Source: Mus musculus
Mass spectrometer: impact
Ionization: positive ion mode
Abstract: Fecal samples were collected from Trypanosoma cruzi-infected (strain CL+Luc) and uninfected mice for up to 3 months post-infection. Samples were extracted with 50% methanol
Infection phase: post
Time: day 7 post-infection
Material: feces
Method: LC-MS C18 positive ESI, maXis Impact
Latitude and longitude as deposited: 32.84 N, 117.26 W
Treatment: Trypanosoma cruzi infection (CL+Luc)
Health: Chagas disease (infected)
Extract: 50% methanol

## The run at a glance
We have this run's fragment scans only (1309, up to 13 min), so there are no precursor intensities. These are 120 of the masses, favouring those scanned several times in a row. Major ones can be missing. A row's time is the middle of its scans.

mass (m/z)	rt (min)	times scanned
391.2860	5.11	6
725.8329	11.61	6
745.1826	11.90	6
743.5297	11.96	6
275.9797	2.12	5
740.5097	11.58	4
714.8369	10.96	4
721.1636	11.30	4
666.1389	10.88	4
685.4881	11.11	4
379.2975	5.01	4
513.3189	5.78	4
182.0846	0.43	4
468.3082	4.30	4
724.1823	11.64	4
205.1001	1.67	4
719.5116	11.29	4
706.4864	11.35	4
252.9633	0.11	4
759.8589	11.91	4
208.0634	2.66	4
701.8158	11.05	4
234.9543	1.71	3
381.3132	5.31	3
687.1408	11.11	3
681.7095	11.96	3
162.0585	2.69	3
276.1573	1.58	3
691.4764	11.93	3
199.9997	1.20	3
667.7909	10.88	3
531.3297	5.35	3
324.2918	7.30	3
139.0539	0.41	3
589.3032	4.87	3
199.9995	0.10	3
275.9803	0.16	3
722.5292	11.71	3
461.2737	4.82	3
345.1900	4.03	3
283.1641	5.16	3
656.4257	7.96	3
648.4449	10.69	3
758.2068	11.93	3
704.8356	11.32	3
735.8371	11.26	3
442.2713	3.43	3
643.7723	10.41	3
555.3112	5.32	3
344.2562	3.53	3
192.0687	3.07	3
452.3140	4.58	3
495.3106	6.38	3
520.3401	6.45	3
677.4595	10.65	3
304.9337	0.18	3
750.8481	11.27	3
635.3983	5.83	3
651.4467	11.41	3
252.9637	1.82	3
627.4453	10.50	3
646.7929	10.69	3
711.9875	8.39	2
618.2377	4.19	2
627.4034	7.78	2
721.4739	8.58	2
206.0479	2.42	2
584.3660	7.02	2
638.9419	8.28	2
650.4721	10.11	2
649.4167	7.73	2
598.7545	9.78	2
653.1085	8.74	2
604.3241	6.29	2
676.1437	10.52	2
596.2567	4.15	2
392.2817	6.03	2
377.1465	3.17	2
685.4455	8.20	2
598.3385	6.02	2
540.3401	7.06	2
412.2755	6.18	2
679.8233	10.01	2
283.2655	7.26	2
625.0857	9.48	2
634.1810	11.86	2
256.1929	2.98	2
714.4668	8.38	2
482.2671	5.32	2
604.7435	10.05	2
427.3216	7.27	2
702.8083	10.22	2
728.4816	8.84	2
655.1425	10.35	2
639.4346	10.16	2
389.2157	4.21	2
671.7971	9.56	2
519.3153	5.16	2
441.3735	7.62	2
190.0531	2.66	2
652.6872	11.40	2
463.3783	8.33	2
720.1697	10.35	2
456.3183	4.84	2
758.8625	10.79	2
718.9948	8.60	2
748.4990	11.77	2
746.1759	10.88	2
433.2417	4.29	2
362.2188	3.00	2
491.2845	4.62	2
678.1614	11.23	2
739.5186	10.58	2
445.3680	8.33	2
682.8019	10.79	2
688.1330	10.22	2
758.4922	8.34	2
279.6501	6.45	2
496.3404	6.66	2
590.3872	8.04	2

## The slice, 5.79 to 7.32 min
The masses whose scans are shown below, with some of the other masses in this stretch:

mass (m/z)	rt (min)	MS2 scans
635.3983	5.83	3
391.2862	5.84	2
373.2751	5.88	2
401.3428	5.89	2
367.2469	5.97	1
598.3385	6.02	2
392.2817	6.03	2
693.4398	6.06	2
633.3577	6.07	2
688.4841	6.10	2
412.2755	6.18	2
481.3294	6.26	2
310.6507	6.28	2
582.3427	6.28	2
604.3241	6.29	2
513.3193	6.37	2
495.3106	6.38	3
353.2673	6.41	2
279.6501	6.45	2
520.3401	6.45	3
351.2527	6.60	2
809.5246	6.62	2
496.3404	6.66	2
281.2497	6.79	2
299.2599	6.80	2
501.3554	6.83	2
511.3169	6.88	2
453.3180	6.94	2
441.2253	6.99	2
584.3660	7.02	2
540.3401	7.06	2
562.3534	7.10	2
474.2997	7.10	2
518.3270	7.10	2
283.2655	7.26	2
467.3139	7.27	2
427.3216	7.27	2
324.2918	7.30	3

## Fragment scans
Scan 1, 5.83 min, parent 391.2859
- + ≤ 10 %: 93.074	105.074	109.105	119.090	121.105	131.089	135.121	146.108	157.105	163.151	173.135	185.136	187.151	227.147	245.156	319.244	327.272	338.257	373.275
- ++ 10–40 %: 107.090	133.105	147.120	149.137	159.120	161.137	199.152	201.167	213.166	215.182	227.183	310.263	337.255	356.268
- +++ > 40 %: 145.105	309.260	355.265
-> [M+H]+, C24H38O4, CC(CCC(=O)O)C1CCC2C3CCC4CC(O)CCC4(C)C3CC(=O)C12C, 12-Ketolithocholic acid [level 2] Regioisomers cannot be ruled out by MS2. Compound class: Steroids and steroid derivatives.
Annotated peaks:
- 187.151 = C14H19+
- 213.166 = C16H21+ loss of C8H18O4
- 215.182 = C16H23+ loss of C8H16O4
- 245.156 = C16H21O2+ loss of C8H18O2
- 309.260 = C23H33+
- 319.244 = C24H31+
- 327.272 = C23H35O+ loss of CH2O2 + H2O
- 337.255 = C24H33O+ loss of 3 H2O
- 355.265 = C24H35O2+ loss of 2 H2O
- 373.275 = C24H37O3+ loss of H2O

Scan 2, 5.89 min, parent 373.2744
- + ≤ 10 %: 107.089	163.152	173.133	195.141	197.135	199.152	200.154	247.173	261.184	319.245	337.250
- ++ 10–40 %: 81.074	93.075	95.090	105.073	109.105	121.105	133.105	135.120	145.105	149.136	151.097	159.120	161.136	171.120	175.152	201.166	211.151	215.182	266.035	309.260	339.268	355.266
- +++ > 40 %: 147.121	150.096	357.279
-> Appears at about the same time as scan 1, and the two masses fit one molecule, C24H38O4, as [M+H]+ there and [M+H-H2O]+ here. So this ion is probably C24H37O3+.

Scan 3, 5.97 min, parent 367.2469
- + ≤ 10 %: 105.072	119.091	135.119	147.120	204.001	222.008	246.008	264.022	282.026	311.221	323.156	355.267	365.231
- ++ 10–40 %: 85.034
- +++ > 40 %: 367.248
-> Best ion formula, uncertain: C21H35O5+. A better scan would help confirm this.

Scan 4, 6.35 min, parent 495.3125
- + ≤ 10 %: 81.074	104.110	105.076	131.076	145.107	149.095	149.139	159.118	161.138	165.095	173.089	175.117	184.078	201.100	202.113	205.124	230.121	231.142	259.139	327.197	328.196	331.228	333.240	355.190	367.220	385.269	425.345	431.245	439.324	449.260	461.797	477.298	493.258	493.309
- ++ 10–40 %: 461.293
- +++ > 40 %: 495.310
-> No formula scored well. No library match.

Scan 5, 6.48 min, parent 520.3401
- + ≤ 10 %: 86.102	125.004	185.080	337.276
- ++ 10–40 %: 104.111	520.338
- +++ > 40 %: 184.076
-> Likely formula C26H50NO7P ([M+H]+, ion C26H51NO7P+). (p = 0.98). Likely class: Glycerophospholipids.
Annotated peaks:
- 184.076 = C12H10NO+
- 337.276 = C21H37O3+ loss of C5H14NO4P
- 520.338 = C26H51NO7P+ (precursor)

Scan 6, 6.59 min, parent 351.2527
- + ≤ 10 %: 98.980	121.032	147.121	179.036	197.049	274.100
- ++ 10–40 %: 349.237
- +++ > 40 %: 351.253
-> Ion formula C19H36NaO4+; adduct and structure open. This ion alone may not settle the call.

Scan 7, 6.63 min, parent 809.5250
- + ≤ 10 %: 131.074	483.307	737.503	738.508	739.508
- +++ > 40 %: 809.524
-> Best ion formula, uncertain: C39H78NaO15+. This ion alone may not settle the call.

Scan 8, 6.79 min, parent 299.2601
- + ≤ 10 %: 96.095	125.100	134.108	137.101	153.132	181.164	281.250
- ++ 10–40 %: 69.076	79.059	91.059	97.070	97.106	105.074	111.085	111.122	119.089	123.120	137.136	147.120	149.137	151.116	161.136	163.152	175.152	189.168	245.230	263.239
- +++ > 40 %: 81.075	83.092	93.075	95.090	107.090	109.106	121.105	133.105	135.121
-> Ion formula C18H35O3+; adduct and structure open. A better scan would help confirm this. Much of the strong signal is not assigned to this ion.

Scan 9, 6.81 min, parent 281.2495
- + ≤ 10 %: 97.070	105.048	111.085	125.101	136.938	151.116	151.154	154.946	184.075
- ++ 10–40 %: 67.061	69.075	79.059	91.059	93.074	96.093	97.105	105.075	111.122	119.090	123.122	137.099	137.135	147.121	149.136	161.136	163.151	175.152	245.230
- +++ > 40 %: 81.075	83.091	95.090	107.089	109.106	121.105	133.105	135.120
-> Ion formula C18H33O2+; adduct and structure open. A better scan would help confirm this. Much of the strong signal is not assigned to this ion.

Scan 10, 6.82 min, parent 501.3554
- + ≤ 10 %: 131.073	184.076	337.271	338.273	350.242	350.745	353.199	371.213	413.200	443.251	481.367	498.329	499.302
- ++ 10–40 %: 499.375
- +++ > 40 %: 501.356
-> Best ion formula, uncertain: C29H50NaO5+. This ion alone may not settle the call.

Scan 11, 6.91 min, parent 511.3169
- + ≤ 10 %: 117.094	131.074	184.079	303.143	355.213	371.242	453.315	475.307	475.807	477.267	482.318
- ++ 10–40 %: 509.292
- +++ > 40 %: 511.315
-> Best ion formula, uncertain: C26H49NaO6P+. This ion alone may not settle the call.

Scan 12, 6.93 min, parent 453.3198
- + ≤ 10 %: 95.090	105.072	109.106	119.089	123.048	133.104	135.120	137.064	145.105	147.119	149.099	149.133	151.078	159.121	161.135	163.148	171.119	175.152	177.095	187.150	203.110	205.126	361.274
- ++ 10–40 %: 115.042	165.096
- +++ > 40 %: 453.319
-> Ion formula C24H46NaO6+; adduct and structure open. A better scan would help confirm this.

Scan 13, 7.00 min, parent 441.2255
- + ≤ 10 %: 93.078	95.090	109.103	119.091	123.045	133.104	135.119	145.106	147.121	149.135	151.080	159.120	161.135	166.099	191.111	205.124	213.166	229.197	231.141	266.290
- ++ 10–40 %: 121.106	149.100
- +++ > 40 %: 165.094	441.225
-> Best ion formula, uncertain: C24H34NaO6+. A better scan would help confirm this.

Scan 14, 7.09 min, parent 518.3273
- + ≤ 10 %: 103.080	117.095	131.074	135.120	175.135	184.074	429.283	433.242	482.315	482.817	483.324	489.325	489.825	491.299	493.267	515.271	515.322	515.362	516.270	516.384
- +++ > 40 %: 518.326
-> Best ion formula, uncertain: C26H49NO7P+. A better scan would help confirm this.

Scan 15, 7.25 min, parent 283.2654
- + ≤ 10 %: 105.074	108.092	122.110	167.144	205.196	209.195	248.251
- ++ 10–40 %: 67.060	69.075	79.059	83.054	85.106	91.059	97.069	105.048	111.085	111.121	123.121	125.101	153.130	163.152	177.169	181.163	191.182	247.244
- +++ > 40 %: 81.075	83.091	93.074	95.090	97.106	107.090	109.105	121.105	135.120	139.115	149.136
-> Best ion formula, uncertain: C18H35O2+. A better scan would help confirm this. Much of the strong signal is not assigned to this ion.

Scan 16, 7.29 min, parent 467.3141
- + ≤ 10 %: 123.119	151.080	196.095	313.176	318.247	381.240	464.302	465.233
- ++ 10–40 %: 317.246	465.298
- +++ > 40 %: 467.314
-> Best ion formula, uncertain: C28H44NaO4+. A better scan would help confirm this.

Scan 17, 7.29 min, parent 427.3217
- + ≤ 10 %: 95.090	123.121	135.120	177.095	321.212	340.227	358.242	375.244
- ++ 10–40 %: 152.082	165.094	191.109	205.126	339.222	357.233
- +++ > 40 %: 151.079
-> Likely formula C28H42O3 ([M+H]+, ion C28H43O3+). Much of the strong signal is not assigned to this ion.

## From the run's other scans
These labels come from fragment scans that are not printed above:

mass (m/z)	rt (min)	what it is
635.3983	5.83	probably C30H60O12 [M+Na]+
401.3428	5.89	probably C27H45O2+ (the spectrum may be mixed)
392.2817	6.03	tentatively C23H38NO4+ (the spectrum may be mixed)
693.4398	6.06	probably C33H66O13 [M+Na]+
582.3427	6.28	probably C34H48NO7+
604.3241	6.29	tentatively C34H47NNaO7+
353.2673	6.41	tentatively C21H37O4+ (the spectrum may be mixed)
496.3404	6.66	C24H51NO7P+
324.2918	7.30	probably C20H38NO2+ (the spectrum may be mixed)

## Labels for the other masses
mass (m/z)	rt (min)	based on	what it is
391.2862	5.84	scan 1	putatively 12-Ketolithocholic acid, C24H38O4 [M+H]+
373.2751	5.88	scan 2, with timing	probably [M+H-H2O]+ of the molecule that gives 391.2862 (putatively 12-Ketolithocholic acid)
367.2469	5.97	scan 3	tentatively C21H35O5+
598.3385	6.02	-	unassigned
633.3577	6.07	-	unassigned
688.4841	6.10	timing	probably [M+NH4]+ of the molecule that gives 693.4398 (C33H66O13)
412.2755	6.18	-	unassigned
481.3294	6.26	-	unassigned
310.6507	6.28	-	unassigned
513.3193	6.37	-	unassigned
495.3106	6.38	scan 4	unassigned
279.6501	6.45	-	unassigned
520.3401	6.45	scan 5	probably C26H50NO7P [M+H]+
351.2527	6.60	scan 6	probably C19H36NaO4+
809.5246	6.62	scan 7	tentatively C39H78NaO15+
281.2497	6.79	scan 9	probably C18H33O2+ (the spectrum may be mixed)
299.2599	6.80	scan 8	probably C18H35O3+ (the spectrum may be mixed)
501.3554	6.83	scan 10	tentatively C29H50NaO5+
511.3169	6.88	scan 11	tentatively C26H49NaO6P+
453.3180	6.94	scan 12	probably C24H46NaO6+
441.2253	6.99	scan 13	tentatively C24H34NaO6+
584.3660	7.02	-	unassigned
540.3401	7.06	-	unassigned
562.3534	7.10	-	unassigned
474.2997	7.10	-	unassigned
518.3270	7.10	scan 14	tentatively C26H49NO7P+
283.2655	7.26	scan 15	tentatively C18H35O2+ (the spectrum may be mixed)
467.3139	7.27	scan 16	tentatively C28H44NaO4+
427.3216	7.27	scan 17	probably C28H42O3 [M+H]+ (the spectrum may be mixed)

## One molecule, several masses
- At 5.84 min, 2 masses probably come from one molecule, putatively 12-Ketolithocholic acid (C24H38O4): 391.2862 [M+H]+ and 373.2751 [M+H-H2O]+.
- At 6.06 min, 2 masses probably come from one molecule, C33H66O13: 693.4398 [M+Na]+ and 688.4841 [M+NH4]+.